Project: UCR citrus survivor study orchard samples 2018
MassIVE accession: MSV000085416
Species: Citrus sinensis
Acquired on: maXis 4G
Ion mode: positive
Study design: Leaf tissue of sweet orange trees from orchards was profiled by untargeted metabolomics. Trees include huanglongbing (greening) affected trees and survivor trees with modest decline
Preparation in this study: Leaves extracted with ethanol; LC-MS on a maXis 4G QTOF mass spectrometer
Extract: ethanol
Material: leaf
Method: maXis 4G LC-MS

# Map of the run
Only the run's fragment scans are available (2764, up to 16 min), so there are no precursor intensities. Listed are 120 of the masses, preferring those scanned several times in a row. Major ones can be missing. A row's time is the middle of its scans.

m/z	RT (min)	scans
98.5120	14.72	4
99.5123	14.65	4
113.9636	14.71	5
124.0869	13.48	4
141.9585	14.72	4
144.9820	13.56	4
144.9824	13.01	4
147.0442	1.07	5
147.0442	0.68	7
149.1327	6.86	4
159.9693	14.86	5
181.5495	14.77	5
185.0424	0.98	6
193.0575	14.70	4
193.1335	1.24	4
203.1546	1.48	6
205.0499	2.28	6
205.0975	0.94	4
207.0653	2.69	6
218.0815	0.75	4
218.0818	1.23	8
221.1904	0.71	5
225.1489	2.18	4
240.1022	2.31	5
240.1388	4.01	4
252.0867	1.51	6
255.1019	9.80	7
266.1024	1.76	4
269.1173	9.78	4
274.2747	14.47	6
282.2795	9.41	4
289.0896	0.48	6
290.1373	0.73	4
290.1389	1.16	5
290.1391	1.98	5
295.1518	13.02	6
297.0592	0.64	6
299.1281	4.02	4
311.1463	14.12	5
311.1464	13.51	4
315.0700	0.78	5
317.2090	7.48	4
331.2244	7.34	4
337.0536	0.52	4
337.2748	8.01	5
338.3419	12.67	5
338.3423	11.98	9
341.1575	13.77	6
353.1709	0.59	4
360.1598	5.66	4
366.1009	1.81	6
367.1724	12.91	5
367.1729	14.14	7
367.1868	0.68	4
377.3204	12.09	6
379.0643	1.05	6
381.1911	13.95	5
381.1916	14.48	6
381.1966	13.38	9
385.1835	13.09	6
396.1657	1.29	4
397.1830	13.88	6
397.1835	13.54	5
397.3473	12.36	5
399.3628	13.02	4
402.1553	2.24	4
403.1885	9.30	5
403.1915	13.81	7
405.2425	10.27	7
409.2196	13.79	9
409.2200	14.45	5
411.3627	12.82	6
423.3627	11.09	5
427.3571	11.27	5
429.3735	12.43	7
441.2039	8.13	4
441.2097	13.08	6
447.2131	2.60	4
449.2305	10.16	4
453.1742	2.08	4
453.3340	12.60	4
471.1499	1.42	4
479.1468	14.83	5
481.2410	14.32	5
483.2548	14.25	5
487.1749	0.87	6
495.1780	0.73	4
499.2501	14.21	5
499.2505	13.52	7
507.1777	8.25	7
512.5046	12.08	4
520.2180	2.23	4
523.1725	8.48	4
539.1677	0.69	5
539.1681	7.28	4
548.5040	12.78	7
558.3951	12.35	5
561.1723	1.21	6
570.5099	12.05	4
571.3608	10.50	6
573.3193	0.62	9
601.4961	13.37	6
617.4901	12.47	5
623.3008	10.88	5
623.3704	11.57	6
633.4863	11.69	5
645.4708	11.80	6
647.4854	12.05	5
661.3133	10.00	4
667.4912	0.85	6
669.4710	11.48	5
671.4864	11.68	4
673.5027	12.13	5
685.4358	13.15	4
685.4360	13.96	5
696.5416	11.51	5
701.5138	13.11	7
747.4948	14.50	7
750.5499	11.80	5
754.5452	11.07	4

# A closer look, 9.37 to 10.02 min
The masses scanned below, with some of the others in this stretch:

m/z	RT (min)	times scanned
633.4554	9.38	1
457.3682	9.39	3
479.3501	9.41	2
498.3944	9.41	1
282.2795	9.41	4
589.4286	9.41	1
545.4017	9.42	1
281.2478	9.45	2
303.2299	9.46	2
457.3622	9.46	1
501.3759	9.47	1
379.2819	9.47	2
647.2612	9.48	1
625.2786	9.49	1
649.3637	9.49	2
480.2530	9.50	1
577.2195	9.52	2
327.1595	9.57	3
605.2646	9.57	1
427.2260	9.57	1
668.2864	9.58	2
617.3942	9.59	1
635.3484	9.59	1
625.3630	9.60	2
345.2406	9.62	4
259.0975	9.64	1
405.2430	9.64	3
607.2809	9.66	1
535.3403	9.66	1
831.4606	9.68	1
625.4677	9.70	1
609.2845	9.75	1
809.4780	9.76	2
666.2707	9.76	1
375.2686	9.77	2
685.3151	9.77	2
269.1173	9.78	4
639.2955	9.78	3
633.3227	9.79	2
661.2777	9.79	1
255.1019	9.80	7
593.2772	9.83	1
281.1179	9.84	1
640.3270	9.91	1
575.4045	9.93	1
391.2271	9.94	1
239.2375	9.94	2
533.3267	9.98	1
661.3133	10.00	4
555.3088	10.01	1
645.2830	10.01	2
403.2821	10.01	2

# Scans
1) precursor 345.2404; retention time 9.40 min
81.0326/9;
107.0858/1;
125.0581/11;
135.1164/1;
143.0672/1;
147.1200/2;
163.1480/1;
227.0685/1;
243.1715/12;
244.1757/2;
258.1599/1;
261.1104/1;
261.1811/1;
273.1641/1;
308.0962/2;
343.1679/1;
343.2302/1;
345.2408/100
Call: Ion formula probably C20H34NaO3+. A better scan would help confirm this. Confidence 0.80.
Fragment ions: 345.2408 = precursor; 261.1811 = C15H26NaO2+ (loss of C5H8O); 243.1715 = C15H24NaO+ (loss of C5H10O2); 163.1480 = C12H19+ (loss of C8H15NaO3); 143.0672 = C5H12NaO3+; 135.1164 = C10H15+; 125.0581 = C5H10NaO2+; 107.0858 = C8H11+; 81.0326 = C5H5O+

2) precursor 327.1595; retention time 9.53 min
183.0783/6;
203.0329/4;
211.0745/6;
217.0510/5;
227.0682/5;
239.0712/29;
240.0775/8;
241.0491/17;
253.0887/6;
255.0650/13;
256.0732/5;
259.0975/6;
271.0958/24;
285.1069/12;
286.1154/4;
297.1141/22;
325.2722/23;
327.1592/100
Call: [M+H]+ of C20H22O4; a weak lead is Dentatin, C=CC(C)(C)c1c2c(c(OC)c3ccc(=O)oc13)C=CC(C)(C)O2 or something close to it. Confidence 0.50.
Candidates for C20H22O4 [M+H]+, with the chance of each: Dentatin, C=CC(C)(C)c1c2c(c(OC)c3ccc(=O)oc13)C=CC(C)(C)O2, p=0.37; C=CC(C)(C)c1c(OC)c2c(c3ccc(=O)oc13)OC(C)(C)C=C2, p=0.25; none of these, p=0.38
Fragment ions: 327.1592 = precursor; 271.0958 = C16H15O4+ (loss of C4H8); 259.0975 = C15H15O4+ (loss of C5H8); 256.0732 = C15H12O4+•; 255.0650 = C15H11O4+ (loss of C5H12); 241.0491 = C14H9O4+ (loss of C6H14); 239.0712 = C15H11O3+ (loss of C5H12O); 211.0745 = C14H11O2+ (loss of C6H12O2); 203.0329 = C11H7O4+ (loss of C9H16)

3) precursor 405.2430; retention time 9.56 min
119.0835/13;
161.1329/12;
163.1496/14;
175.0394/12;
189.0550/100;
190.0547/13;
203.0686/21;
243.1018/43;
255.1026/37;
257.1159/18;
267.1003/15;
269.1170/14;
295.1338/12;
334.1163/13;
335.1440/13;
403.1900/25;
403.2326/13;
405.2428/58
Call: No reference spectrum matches. No formula scored well. Low-mass fragments fit 161.1329 C12H17+.

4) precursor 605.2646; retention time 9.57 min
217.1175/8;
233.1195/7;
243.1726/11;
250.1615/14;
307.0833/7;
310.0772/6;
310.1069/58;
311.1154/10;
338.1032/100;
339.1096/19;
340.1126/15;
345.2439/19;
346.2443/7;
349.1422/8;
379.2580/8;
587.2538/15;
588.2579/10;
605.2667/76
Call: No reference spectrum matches. Ranked ion formulas (unconfirmed): C29H41N4O8S+, score 0.13. Losses from the precursor: H2O to 587.2538.

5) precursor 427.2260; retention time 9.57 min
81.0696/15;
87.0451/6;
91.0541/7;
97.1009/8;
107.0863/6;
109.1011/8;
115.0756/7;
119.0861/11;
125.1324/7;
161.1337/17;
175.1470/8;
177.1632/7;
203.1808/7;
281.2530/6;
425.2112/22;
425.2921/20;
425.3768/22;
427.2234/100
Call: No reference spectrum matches. No formula scored well. Low-mass fragments fit 125.1324 C9H17+, 119.0861 C9H11+, 115.0756 C6H11O2+, 109.1011 C8H13+, 97.1009 C7H13+, 91.0541 C7H7+, 81.0696 C6H9+.

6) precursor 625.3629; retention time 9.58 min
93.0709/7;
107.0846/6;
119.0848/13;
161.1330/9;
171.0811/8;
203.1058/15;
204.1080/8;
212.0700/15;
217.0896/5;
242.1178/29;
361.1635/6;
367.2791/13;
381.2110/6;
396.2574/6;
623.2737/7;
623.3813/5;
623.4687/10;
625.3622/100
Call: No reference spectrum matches. No formula scored well. Low-mass fragments fit 161.1330 C12H17+, 119.0848 C9H11+.

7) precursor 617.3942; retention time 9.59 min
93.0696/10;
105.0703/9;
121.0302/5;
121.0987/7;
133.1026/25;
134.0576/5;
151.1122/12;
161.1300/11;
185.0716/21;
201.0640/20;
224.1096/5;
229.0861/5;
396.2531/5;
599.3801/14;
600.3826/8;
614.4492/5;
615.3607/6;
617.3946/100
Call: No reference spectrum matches. No formula scored well. Low-mass fragments fit 151.1122 C10H15O+, 105.0703 C8H9+, 93.0696 C7H9+.

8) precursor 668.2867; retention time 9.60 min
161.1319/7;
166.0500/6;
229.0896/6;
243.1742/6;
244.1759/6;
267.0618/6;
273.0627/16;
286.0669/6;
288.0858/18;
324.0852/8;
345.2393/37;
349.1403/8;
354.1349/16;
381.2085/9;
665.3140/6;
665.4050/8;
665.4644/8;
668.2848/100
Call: Ion C39H42NO9+, likely [M+H]+ of C39H41NO9; structure open. Confidence 0.91. Class: Quinolines and derivatives. A better scan would help confirm this.
Candidates for C39H41NO9 [M+H]+, with the chance of each: C=CC(C)(C)c1cc2c(O)c3c(c(C(C)(C)C=C)c2oc1=O)OC(C)(C)CC3c1c(OC)cc(O)c2c(=O)c3ccc(O)c(OC)c3[nH]c12, p=0.23; none of these, p=0.77
Fragment ions: 668.2848 = precursor; 381.2085 = C27H27NO+•; 354.1349 = C20H20NO5+; 324.0852 = C18H14NO5+; 288.0858 = C15H14NO5+; 286.0669 = C12H14O8+•; 273.0627 = C14H11NO5+•; 243.1742 = C17H23O+; 166.0500 = C8H8NO3+; 161.1319 = C12H17+

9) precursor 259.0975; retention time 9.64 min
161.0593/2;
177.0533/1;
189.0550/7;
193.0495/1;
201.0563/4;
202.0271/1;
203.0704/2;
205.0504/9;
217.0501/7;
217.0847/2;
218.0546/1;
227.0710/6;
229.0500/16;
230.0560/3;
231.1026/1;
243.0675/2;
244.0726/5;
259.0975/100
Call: Ion C15H15O4+, likely [M+H]+ of C15H14O4; structure open. Confidence 0.73.
Fragment ions: 259.0975 = precursor; 244.0726 = C14H12O4+•; 229.0500 = C13H9O4+ (loss of C2H6); 227.0710 = C14H11O3+ (loss of CH4O); 217.0501 = C12H9O4+ (loss of C3H6); 205.0504 = C11H9O4+ (loss of C4H6); 203.0704 = C12H11O3+ (loss of C3H4O); 193.0495 = C10H9O4+ (loss of C5H6); 189.0550 = C11H9O3+ (loss of C4H6O); 161.0593 = C10H9O2+ (loss of C5H6O2)

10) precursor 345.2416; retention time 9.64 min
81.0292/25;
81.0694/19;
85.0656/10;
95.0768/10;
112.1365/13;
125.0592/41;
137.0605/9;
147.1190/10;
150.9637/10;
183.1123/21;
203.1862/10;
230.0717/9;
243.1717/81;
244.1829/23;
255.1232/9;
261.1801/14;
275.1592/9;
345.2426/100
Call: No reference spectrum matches. No formula scored well. Low-mass fragments fit 81.0694 C6H9+.

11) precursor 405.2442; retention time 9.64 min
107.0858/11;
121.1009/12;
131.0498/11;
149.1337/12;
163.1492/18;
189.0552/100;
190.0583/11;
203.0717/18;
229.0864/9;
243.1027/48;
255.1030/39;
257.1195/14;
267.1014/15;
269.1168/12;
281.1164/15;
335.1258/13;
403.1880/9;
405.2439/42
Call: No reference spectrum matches. No formula scored well. Low-mass fragments fit 121.1009 C9H13+, 107.0858 C8H11+.

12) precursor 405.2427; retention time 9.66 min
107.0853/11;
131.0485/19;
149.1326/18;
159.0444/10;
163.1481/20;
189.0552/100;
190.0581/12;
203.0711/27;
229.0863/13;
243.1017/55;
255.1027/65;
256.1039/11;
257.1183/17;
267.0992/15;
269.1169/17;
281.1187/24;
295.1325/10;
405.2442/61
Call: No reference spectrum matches. No formula scored well. Low-mass fragments fit 163.1481 C12H19+, 149.1326 C11H17+, 107.0853 C8H11+.

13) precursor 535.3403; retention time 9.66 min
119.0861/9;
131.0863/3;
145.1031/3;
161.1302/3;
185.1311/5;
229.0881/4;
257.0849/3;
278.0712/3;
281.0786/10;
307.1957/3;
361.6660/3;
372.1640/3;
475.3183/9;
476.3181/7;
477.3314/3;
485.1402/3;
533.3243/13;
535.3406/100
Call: Ion C32H48NaO5+, likely [M+Na]+ of C32H48O5; structure open.

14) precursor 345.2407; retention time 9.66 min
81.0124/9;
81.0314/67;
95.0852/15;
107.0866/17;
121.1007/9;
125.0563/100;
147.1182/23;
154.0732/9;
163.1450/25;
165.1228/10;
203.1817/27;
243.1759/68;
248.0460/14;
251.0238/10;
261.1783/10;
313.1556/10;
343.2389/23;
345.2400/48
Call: Ion formula probably C20H34NaO3+. Confidence 0.60.
Fragment ions: 345.2400 = precursor; 125.0563 = C5H10NaO2+; 121.1007 = C9H13+; 95.0852 = C7H11+; 81.0314 = C3H6NaO+

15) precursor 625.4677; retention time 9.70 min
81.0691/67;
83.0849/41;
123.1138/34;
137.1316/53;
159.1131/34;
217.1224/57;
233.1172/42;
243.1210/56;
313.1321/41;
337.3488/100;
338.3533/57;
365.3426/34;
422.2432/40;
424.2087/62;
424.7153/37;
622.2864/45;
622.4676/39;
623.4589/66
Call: Ion formula probably C36H65O8+. Some main peaks are unassigned, so the spectrum may be mixed.

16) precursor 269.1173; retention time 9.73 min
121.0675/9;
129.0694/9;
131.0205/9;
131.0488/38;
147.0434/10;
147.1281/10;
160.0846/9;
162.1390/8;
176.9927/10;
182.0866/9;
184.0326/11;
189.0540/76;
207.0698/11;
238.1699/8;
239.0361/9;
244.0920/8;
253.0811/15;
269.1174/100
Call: Ion formula probably C17H17O3+.

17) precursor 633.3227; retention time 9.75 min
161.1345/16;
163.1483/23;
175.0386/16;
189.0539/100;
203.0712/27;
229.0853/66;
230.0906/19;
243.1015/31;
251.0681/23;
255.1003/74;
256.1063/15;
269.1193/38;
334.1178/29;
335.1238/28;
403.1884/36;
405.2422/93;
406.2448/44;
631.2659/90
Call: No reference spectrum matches. No formula scored well. Low-mass fragments fit 163.1483 C12H19+.

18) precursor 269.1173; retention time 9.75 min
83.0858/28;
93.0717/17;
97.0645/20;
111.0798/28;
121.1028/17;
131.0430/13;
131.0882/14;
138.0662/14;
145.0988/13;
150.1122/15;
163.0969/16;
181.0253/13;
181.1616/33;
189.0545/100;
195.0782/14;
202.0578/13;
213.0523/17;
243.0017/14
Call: Ion formula probably C17H17O3+.

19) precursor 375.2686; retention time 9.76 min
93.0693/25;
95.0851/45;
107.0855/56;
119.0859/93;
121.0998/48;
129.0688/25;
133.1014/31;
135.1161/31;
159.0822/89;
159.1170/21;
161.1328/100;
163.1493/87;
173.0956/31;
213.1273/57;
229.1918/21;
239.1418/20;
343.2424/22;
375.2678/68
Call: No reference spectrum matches. No formula scored well. Losses from the precursor: CH4O to 343.2424. Low-mass fragments fit 161.1328 C12H17+, 159.1170 C12H15+, 135.1161 C10H15+, 133.1014 C10H13+, 119.0859 C9H11+, 107.0855 C8H11+, 95.0851 C7H11+, 93.0693 C7H9+.

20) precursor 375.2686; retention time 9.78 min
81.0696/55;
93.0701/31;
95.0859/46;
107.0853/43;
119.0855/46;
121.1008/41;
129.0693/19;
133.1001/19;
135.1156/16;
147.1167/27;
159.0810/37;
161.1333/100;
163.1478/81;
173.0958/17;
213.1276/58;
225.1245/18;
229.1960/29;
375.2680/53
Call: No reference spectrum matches. No formula scored well. Low-mass fragments fit 163.1478 C12H19+, 147.1167 C11H15+, 129.0693 C10H9+, 121.1008 C9H13+, 119.0855 C9H11+, 107.0853 C8H11+, 95.0859 C7H11+, 93.0701 C7H9+, 81.0696 C6H9+.

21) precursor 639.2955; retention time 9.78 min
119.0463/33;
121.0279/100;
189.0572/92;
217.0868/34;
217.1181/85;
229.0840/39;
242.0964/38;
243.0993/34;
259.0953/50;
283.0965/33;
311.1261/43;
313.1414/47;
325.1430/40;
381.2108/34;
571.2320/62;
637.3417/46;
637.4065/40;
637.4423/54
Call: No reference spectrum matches. No formula scored well. Losses from the precursor: C5H8 to 571.2320.

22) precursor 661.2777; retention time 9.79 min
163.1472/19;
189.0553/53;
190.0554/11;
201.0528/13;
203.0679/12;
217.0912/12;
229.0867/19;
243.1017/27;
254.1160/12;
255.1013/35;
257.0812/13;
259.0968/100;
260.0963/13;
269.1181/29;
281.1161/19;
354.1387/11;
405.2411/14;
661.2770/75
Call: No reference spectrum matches. No formula scored well. Low-mass fragments fit 163.1472 C12H19+.

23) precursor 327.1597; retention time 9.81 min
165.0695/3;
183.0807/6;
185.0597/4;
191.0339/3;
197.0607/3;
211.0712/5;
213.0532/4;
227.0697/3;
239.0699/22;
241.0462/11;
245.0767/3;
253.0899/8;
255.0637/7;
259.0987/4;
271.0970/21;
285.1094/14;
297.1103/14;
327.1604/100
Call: Composition C20H23O4+; not identified further. A better scan would help confirm this.

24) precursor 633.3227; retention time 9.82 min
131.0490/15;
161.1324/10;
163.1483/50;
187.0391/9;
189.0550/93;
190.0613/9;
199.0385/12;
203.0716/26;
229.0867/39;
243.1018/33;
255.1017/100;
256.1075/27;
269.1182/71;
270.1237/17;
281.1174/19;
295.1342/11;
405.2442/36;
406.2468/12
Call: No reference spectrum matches. No formula scored well. Low-mass fragments fit 163.1483 C12H19+, 161.1324 C12H17+.

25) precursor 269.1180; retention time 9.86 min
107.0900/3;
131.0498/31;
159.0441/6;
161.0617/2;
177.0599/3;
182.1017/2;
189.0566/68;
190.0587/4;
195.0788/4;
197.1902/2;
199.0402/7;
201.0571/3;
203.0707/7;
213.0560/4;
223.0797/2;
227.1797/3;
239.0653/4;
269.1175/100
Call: Ion formula probably C17H17O3+. A better scan would help confirm this.

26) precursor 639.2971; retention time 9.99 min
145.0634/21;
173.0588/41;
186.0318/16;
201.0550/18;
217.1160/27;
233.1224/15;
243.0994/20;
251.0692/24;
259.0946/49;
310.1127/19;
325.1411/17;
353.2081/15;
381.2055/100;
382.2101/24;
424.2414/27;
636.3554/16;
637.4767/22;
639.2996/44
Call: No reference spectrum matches. No formula scored well.

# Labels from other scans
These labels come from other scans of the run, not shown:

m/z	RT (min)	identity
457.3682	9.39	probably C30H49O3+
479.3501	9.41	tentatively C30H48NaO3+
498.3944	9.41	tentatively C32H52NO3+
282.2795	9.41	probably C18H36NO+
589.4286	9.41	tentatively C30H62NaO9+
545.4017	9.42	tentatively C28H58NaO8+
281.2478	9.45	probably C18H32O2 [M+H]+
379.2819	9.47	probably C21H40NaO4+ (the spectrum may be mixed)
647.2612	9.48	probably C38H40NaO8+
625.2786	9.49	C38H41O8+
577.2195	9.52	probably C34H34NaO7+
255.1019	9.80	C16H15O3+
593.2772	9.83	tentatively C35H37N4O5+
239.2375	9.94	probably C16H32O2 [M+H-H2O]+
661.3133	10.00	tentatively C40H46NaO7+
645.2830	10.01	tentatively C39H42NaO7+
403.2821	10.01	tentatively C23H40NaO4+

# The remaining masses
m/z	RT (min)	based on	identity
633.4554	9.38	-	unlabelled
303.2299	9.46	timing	probably [M+Na]+ of the molecule that gives 281.2478 (C18H32O2)
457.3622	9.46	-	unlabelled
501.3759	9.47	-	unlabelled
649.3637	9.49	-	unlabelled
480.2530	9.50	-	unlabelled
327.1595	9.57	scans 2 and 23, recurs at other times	tentatively Dentatin or an isomer, C20H22O4 [M+H]+ (perhaps background, or a peak's tail)
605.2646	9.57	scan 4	unlabelled
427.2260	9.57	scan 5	unlabelled
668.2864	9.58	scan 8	probably C39H41NO9 [M+H]+
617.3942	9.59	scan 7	unlabelled
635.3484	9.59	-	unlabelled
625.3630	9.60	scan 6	unlabelled
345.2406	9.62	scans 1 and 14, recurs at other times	tentatively C20H34NaO3+ (perhaps background, or a peak's tail)
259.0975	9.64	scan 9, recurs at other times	probably C15H14O4 [M+H]+ (perhaps background, or a peak's tail)
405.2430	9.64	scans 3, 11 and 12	unlabelled
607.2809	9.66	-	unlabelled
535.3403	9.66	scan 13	probably C32H48O5 [M+Na]+
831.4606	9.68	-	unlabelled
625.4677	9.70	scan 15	tentatively C36H65O8+ (the spectrum may be mixed)
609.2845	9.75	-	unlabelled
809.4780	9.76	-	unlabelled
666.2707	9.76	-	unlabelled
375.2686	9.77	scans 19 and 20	unlabelled
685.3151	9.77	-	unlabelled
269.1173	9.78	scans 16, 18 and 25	tentatively C17H17O3+
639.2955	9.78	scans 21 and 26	unlabelled
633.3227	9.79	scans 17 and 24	unlabelled
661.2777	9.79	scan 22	unlabelled
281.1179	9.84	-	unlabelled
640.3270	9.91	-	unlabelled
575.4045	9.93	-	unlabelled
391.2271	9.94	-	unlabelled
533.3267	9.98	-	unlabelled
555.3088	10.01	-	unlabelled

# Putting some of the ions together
- At 9.45 min, 2 masses probably come from one molecule, C18H32O2: 281.2478 [M+H]+ and 303.2299 [M+Na]+.